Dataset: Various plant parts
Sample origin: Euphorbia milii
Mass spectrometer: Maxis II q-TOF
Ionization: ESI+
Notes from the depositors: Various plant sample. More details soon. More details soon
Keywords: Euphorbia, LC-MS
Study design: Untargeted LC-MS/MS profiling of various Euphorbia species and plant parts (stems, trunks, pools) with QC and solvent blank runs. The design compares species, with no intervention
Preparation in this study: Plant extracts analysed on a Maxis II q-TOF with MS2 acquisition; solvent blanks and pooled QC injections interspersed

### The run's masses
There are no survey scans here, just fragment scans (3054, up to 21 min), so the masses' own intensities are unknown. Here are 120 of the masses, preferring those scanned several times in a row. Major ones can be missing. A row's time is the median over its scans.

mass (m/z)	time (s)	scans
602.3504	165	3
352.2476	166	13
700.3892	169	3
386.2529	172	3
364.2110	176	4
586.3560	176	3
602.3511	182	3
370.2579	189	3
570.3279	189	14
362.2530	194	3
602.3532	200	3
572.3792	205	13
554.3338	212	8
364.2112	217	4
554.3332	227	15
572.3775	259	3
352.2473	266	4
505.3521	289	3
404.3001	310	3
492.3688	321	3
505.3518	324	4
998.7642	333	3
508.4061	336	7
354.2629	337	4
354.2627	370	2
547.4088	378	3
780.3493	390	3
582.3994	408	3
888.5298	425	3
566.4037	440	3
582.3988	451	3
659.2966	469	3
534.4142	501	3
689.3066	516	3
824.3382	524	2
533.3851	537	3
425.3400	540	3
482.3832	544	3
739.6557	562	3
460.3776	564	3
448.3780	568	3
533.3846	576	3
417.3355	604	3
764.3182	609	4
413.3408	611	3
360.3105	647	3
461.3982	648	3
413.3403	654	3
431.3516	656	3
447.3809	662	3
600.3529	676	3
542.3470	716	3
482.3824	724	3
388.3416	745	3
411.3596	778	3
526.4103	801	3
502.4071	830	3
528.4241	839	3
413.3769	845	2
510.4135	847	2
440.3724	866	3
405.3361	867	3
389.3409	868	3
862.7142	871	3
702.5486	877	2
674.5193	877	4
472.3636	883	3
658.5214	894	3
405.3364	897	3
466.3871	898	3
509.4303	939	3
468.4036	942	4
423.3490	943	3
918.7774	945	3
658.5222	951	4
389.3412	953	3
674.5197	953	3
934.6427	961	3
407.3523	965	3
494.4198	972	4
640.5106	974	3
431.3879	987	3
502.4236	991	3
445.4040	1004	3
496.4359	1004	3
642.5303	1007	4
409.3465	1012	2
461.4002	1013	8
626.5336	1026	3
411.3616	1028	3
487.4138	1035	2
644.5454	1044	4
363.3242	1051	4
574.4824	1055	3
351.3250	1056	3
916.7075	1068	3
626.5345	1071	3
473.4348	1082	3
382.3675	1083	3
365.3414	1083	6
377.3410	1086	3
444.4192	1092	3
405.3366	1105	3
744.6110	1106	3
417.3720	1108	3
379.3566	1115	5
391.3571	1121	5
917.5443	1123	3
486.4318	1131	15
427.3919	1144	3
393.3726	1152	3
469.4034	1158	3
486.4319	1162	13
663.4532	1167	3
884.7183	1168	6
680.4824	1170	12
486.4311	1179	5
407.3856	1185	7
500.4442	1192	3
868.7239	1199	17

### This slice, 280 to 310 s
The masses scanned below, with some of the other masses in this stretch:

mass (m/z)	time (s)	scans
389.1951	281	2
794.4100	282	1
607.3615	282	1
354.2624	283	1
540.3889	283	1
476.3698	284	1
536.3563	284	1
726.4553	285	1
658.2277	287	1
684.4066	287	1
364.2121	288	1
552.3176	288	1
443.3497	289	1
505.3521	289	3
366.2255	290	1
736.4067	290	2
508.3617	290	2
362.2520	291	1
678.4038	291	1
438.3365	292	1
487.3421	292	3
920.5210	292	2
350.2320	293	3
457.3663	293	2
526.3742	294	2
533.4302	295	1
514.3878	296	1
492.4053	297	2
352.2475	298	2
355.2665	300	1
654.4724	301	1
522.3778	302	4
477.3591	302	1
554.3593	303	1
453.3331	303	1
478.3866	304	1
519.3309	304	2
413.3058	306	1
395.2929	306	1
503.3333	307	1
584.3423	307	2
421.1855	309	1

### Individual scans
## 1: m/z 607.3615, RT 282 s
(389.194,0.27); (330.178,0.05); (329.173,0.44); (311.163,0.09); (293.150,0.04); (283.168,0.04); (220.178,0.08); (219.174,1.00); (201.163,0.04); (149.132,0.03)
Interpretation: Best ion formula, uncertain: C32H51N2O9+. This ion alone may not settle the call. Estimated probability 0.66.
Peak assignments:
- 219.174 C15H23O+
- 311.163 C20H23O3+

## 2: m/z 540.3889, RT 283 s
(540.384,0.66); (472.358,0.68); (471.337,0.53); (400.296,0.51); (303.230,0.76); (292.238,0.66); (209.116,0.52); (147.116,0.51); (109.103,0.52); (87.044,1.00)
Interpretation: Composition C30H54NO7+; not identified further. A better scan would help confirm this. Estimated probability 0.92.
Peak assignments:
- 87.044 C4H7O2+
- 109.103 C8H13+
- 147.116 C11H15+
- 209.116 C12H17O3+
- 303.230 C20H31O2+
- 472.358 C26H50NO6+ (loss of C4H4O)
- 540.384 C30H54NO7+ (precursor)

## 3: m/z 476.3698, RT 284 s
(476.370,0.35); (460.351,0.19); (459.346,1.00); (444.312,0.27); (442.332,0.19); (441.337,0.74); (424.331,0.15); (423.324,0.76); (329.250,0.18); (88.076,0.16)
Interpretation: C29H50NO4+; most likely C29H46O4 as [M+NH4]+. No structure assigned. A better scan would help confirm this. Estimated probability 0.82.
Peak assignments:
- 329.250 C22H33O2+ (loss of C7H17NO2)
- 423.324 C29H43O2+ (loss of 2 H2O + NH3)
- 441.337 C29H45O3+ (loss of H2O + NH3)
- 442.332 C28H44NO3+
- 459.346 C29H47O4+ (loss of NH3)
- 476.370 C29H50NO4+ (precursor)

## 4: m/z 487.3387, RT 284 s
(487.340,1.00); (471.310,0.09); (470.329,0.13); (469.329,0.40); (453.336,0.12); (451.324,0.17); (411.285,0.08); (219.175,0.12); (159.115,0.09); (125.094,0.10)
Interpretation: Best ion formula, uncertain: C30H47O5+. Estimated probability 0.81.
Peak assignments:
- 159.115 C12H15+
- 219.175 C15H23O+
- 411.285 C27H39O3+ (loss of C3H8O2)
- 451.324 C30H43O3+ (loss of 2 H2O)
- 469.329 C30H45O4+ (loss of H2O)
- 471.310 C29H43O5+ (loss of CH4)
- 487.340 C30H47O5+ (precursor)

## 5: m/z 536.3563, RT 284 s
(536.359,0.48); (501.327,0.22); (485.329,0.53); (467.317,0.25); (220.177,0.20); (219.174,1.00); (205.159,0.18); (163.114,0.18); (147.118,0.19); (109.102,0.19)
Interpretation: Best ion formula, uncertain: C30H50NO7+. Estimated probability 0.54.
Peak assignments:
- 109.102 C8H13+
- 147.118 C11H15+
- 205.159 C14H21O+
- 219.174 C15H23O+
- 536.359 C30H50NO7+ (precursor)

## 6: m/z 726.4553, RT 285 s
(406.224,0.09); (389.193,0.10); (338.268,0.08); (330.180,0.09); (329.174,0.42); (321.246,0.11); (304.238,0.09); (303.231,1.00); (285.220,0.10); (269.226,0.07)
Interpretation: Best ion formula, uncertain: C42H64NO9+. Estimated probability 0.57.
Peak assignments:
- 269.226 C20H29+
- 285.220 C20H29O+
- 303.231 C20H31O2+
- 329.174 C20H25O4+
- 338.268 C20H36NO3+
- 406.224 C22H32NO6+

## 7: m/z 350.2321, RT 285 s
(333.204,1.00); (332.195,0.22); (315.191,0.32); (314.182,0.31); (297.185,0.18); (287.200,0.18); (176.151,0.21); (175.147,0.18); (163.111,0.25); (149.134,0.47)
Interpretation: Best ion formula, uncertain: C20H32NO4+. A better scan would help confirm this. Estimated probability 0.86.
Peak assignments:
- 163.111 C11H15O+ (loss of C9H17NO3)
- 175.147 C13H19+ (loss of C7H13NO4)
- 287.200 C19H27O2+ (loss of CH5NO2)
- 297.185 C20H25O2+ (loss of 2 H2O + NH3)
- 333.204 C20H29O4+ (loss of NH3)

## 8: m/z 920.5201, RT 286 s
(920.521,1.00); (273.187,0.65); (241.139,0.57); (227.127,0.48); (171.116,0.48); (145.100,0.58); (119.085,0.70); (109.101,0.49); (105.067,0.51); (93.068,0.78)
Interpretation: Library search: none. No formula scored well.

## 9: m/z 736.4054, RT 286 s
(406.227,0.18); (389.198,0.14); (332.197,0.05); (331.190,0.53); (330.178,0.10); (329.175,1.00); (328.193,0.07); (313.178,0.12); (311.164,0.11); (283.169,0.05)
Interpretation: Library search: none. Tentative formulas, best first: C42H58NO10+, score 0.11.

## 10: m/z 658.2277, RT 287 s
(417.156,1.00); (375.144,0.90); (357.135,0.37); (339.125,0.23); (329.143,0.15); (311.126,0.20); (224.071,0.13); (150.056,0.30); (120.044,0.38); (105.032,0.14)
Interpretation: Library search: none. Tentative formulas, best first: C36H36NO11+, score 0.16.

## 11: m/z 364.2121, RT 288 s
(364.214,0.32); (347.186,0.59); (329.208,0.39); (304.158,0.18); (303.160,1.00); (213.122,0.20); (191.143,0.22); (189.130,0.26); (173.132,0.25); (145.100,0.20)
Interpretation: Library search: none. No formula scored well. Losses from the precursor: NH3 to 347.186.

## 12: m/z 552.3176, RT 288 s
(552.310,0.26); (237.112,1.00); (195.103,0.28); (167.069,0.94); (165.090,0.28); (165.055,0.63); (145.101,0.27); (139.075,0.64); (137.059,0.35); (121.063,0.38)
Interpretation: C29H46NO9+; most likely C29H42O9 as [M+NH4]+. No structure assigned. Estimated probability 0.79.
Peak assignments:
- 121.063 C8H9O+
- 137.059 C8H9O2+
- 139.075 C8H11O2+
- 145.101 C11H13+
- 165.055 C9H9O3+
- 165.090 C10H13O2+
- 167.069 C9H11O3+
- 195.103 C11H15O3+
- 237.112 C13H17O4+
- 552.310 C29H46NO9+ (precursor)

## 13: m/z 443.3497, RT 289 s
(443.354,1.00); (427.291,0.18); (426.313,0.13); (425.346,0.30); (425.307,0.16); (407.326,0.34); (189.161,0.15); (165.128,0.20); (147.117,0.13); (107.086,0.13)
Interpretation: Best ion formula, uncertain: C29H47O3+. Estimated probability 0.80.
Peak assignments:
- 107.086 C8H11+
- 147.117 C11H15+
- 165.128 C11H17O+
- 189.161 C14H21+
- 407.326 C29H43O+ (loss of 2 H2O)
- 443.354 C29H47O3+ (precursor)

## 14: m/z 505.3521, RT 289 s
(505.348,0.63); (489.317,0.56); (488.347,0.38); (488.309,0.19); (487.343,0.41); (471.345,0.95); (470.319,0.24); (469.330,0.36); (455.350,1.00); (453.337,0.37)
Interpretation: Composition C30H49O6+; not identified further. Estimated probability 0.97.
Peak assignments:
- 469.330 C30H45O4+ (loss of 2 H2O)
- 487.343 C30H47O5+ (loss of H2O)
- 489.317 C29H45O6+ (loss of CH4)
- 505.348 C30H49O6+ (precursor)

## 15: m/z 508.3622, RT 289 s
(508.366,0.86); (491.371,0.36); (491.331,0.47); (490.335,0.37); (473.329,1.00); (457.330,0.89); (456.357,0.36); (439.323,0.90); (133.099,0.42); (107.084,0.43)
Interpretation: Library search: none. No formula scored well. Losses from the precursor: NH3 to 491.331.

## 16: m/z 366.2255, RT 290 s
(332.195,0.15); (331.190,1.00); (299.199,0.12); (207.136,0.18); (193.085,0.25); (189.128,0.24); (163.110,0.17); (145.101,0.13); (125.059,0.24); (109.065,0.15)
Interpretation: Best ion formula, uncertain: C20H32NO5+. Estimated probability 0.54.
Peak assignments:
- 109.065 C7H9O+
- 125.059 C7H9O2+
- 145.101 C11H13+
- 163.110 C11H15O+
- 189.128 C13H17O+ (loss of C7H15NO4)
- 193.085 C11H13O3+ (loss of C9H19NO2)
- 207.136 C13H19O2+ (loss of C7H13NO3)
- 331.190 C20H27O4+ (loss of H2O + NH3)

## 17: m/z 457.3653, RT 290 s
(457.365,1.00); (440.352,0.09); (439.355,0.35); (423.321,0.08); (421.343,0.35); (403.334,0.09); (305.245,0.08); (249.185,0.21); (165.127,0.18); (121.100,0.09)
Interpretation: C30H49O3+; most likely C30H48O3 as [M+H]+. No structure assigned. Estimated probability 0.84.
Peak assignments:
- 165.127 C11H17O+
- 249.185 C16H25O2+
- 305.245 C20H33O2+ (loss of C10H16O)
- 403.334 C30H43+ (loss of 3 H2O)
- 421.343 C30H45O+ (loss of 2 H2O)
- 423.321 C29H43O2+
- 439.355 C30H47O2+ (loss of H2O)
- 457.365 C30H49O3+ (precursor)

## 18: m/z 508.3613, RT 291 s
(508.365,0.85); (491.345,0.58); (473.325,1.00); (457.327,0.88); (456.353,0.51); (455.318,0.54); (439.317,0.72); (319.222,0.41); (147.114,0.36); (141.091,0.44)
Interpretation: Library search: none. No formula scored well. Losses from the precursor: H2O + NH3 to 473.325.

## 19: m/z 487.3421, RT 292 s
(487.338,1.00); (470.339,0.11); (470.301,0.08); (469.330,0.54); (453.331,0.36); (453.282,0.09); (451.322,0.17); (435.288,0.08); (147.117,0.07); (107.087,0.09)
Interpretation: Composition C30H47O5+; not identified further. Estimated probability 0.95.
Peak assignments:
- 107.087 C8H11+
- 147.117 C11H15+
- 435.288 C29H39O3+
- 451.322 C30H43O3+ (loss of 2 H2O)
- 469.330 C30H45O4+ (loss of H2O)
- 487.338 C30H47O5+ (precursor)

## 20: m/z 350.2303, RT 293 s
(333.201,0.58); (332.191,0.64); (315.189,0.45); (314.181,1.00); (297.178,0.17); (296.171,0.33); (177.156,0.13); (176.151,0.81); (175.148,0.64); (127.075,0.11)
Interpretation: Composition C20H32NO4+; not identified further. A better scan would help confirm this. Some main peaks are unassigned, so the spectrum may be mixed.

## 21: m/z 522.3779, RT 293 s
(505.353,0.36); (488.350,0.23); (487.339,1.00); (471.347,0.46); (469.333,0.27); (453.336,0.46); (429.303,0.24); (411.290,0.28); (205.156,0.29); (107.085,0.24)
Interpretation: Best ion formula, uncertain: C30H52NO6+. Estimated probability 0.66.
Peak assignments:
- 107.085 C8H11+
- 205.156 C14H21O+
- 411.290 C27H39O3+
- 429.303 C27H41O4+
- 469.333 C30H45O4+ (loss of 2 H2O + NH3)
- 487.339 C30H47O5+ (loss of H2O + NH3)
- 505.353 C30H49O6+ (loss of NH3)

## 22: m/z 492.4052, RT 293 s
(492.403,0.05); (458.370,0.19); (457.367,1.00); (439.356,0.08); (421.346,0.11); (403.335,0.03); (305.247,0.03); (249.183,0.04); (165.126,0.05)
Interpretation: C30H54NO4+; most likely C30H50O4 as [M+NH4]+. No structure assigned. Estimated probability 0.88.
Ranked candidates for C30H50O4 [M+NH4]+:
- eichlerianic acid, C=C(C)C1CCC2(C)C(CCC3C(C4(C)CCC(C(C)(C)O)O4)CCC32C)C1(C)CCC(=O)O 0.05
- Bryodulcosigenin, CC(CCC(O)C(C)(C)O)C1CCC2(C)C3CC=C4C(CCC(O)C4(C)C)C3(C)C(=O)CC12C 0.04
- Soyasapogenol A, CC1(C)CC2C3=CCC4C5(C)CCC(O)C(C)(CO)C5CCC4(C)C3(C)CCC2(C)C(O)C1O 0.04
- something else 0.87
Peak assignments:
- 165.126 C11H17O+
- 249.183 C16H25O2+
- 421.346 C30H45O+
- 439.356 C30H47O2+ (loss of 2 H2O + NH3)
- 457.367 C30H49O3+ (loss of H2O + NH3)
- 492.403 C30H54NO4+ (precursor)

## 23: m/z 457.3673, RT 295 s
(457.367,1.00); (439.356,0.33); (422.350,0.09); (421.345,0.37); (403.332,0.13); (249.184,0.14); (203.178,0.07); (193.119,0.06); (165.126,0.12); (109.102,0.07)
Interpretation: C30H49O3+; most likely C30H48O3 as [M+H]+. No structure assigned. Estimated probability 0.87.
Peak assignments:
- 109.102 C8H13+
- 165.126 C11H17O+
- 203.178 C15H23+
- 249.184 C16H25O2+
- 403.332 C30H43+ (loss of 3 H2O)
- 421.345 C30H45O+ (loss of 2 H2O)
- 439.356 C30H47O2+ (loss of H2O)
- 457.367 C30H49O3+ (precursor)

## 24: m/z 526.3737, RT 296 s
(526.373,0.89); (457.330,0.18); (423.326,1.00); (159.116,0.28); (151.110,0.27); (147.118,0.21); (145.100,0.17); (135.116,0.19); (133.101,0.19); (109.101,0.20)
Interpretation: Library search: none. No formula scored well.

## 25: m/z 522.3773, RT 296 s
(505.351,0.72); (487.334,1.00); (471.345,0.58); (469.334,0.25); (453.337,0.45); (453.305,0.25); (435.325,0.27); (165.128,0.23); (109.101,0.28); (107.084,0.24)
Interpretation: Best ion formula, uncertain: C30H52NO6+. A better scan would help confirm this. Estimated probability 0.89.
Peak assignments:
- 107.084 C8H11+
- 109.101 C8H13+
- 165.128 C11H17O+
- 469.334 C30H45O4+ (loss of 2 H2O + NH3)
- 505.351 C30H49O6+ (loss of NH3)

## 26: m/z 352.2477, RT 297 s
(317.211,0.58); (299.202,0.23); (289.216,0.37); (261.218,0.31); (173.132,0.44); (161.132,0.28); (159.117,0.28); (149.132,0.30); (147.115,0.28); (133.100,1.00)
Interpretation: C20H34NO4+; most likely C20H30O4 as [M+NH4]+. No structure assigned. Estimated probability 0.92.
Peak assignments:
- 159.117 C12H15+ (loss of C8H19NO4)
- 173.132 C13H17+ (loss of C7H17NO4)
- 261.218 C18H29O+ (loss of C2H5NO3)
- 289.216 C19H29O2+ (loss of CH5NO2)
- 299.202 C20H27O2+ (loss of 2 H2O + NH3)
- 317.211 C20H29O3+ (loss of H2O + NH3)

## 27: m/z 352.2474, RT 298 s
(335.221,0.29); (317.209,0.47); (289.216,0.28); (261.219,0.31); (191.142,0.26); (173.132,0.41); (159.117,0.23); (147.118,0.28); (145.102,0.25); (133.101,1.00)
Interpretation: C20H34NO4+; most likely C20H30O4 as [M+NH4]+. No structure assigned. Estimated probability 0.92.
Peak assignments:
- 145.102 C11H13+
- 147.118 C11H15+
- 159.117 C12H15+ (loss of C8H19NO4)
- 173.132 C13H17+ (loss of C7H17NO4)
- 191.142 C13H19O+ (loss of C7H15NO3)
- 261.219 C18H29O+ (loss of C2H5NO3)
- 289.216 C19H29O2+ (loss of CH5NO2)
- 317.209 C20H29O3+ (loss of H2O + NH3)
- 335.221 C20H31O4+ (loss of NH3)

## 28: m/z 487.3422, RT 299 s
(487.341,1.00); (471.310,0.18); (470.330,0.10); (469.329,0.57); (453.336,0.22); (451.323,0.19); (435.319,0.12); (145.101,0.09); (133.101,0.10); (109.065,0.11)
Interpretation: C30H47O5+; most likely C30H46O5 as [M+H]+. No structure assigned. Estimated probability 0.71.
Peak assignments:
- 109.065 C7H9O+
- 145.101 C11H13+
- 451.323 C30H43O3+ (loss of 2 H2O)
- 469.329 C30H45O4+ (loss of H2O)
- 471.310 C29H43O5+ (loss of CH4)
- 487.341 C30H47O5+ (precursor)

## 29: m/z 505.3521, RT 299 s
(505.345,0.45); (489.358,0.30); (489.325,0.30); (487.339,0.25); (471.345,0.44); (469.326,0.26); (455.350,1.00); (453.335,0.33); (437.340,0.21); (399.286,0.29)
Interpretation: Best ion formula, uncertain: C30H49O6+.

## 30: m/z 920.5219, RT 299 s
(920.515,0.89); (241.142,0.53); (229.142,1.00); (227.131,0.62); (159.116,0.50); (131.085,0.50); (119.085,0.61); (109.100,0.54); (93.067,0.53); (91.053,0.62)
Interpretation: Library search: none. No formula scored well.

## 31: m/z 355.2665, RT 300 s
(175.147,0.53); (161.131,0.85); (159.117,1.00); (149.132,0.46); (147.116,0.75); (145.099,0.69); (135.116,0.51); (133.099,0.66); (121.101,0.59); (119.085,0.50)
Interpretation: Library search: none. Tentative formulas, best first: C21H39O2S+, score 0.31.

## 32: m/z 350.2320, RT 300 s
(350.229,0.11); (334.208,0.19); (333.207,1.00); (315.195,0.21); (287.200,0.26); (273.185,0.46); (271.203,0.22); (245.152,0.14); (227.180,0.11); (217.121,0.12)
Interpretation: C20H32NO4+; most likely C20H28O4 as [M+NH4]+. No structure assigned. Estimated probability 0.97.
Peak assignments:
- 217.121 C14H17O2+ (loss of C6H15NO2)
- 227.180 C17H23+ (loss of C3H9NO4)
- 245.152 C16H21O2+ (loss of C4H11NO2)
- 271.203 C19H27O+ (loss of CH5NO3)
- 273.185 C18H25O2+ (loss of C2H7NO2)
- 287.200 C19H27O2+ (loss of CH5NO2)
- 315.195 C20H27O3+ (loss of H2O + NH3)
- 333.207 C20H29O4+ (loss of NH3)
- 350.229 C20H32NO4+ (precursor)

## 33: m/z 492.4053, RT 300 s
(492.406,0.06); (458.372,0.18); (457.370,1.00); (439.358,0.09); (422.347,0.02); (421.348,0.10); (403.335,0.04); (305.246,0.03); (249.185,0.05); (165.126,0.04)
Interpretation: C30H54NO4+; most likely C30H50O4 as [M+NH4]+. No structure assigned. Estimated probability 0.88.
Ranked candidates for C30H50O4 [M+NH4]+:
- eichlerianic acid, C=C(C)C1CCC2(C)C(CCC3C(C4(C)CCC(C(C)(C)O)O4)CCC32C)C1(C)CCC(=O)O 0.05
- Bryodulcosigenin, CC(CCC(O)C(C)(C)O)C1CCC2(C)C3CC=C4C(CCC(O)C4(C)C)C3(C)C(=O)CC12C 0.04
- Soyasapogenol A, CC1(C)CC2C3=CCC4C5(C)CCC(O)C(C)(CO)C5CCC4(C)C3(C)CCC2(C)C(O)C1O 0.04
- something else 0.87
Peak assignments:
- 249.185 C16H25O2+
- 421.348 C30H45O+
- 439.358 C30H47O2+ (loss of 2 H2O + NH3)
- 457.370 C30H49O3+ (loss of H2O + NH3)
- 492.406 C30H54NO4+ (precursor)

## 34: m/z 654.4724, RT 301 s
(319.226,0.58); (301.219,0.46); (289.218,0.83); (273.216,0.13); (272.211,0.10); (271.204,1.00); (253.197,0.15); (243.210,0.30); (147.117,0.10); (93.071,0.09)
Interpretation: Best ion formula, uncertain: C40H64NO6+. Estimated probability 0.59.
Peak assignments:
- 93.071 C7H9+
- 147.117 C11H15+
- 243.210 C18H27+
- 253.197 C19H25+
- 271.204 C19H27O+
- 289.218 C19H29O2+
- 301.219 C20H29O2+
- 319.226 C20H31O3+

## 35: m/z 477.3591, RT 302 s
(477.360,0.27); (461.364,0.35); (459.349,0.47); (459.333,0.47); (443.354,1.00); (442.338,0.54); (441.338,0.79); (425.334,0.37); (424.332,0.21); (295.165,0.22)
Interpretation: Best ion formula, uncertain: C29H49O5+.

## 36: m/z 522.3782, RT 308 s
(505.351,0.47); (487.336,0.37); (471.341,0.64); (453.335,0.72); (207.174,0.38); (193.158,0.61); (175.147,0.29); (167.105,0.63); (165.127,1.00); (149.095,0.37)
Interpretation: C30H52NO6+; most likely C30H48O6 as [M+NH4]+. No structure assigned. Estimated probability 0.90.
Peak assignments:
- 149.095 C10H13O+
- 165.127 C11H17O+
- 167.105 C10H15O2+
- 175.147 C13H19+
- 193.158 C13H21O+
- 207.174 C14H23O+
- 487.336 C30H47O5+ (loss of H2O + NH3)
- 505.351 C30H49O6+ (loss of NH3)

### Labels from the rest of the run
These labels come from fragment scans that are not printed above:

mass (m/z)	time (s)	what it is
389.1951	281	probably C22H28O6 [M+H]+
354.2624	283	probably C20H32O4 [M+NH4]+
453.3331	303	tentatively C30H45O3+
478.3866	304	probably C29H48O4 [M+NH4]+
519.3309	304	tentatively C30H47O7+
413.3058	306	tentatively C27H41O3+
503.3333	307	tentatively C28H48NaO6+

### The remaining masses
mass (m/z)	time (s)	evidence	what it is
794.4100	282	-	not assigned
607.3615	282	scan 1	tentatively C32H51N2O9+
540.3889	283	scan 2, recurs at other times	probably C30H54NO7+ (perhaps background, or a peak's tail)
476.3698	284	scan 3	probably C29H46O4 [M+NH4]+
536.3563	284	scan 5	tentatively C30H50NO7+
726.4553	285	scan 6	tentatively C42H64NO9+
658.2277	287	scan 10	not assigned
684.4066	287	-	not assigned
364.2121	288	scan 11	not assigned
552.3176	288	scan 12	probably C29H42O9 [M+NH4]+
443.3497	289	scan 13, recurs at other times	tentatively C29H47O3+ (perhaps background, or a peak's tail)
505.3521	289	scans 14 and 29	C30H49O6+
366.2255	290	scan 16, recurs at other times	tentatively C20H32NO5+ (perhaps background, or a peak's tail)
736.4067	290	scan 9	not assigned
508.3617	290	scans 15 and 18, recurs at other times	not assigned (perhaps background, or a peak's tail)
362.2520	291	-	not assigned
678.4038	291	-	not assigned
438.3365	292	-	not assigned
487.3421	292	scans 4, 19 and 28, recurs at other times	probably C30H46O5 [M+H]+ (perhaps background, or a peak's tail)
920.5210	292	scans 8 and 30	not assigned
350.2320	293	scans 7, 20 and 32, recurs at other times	probably C20H28O4 [M+NH4]+ (perhaps background, or a peak's tail)
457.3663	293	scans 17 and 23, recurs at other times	probably C30H48O3 [M+H]+ (perhaps background, or a peak's tail)
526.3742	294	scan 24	not assigned
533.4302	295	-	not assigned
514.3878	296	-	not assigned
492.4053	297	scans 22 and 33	probably C30H50O4 [M+NH4]+
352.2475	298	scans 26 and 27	probably C20H30O4 [M+NH4]+
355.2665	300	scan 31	not assigned
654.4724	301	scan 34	tentatively C40H64NO6+
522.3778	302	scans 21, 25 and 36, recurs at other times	probably C30H48O6 [M+NH4]+ (perhaps background, or a peak's tail)
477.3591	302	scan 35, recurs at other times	tentatively C29H49O5+ (perhaps background, or a peak's tail)
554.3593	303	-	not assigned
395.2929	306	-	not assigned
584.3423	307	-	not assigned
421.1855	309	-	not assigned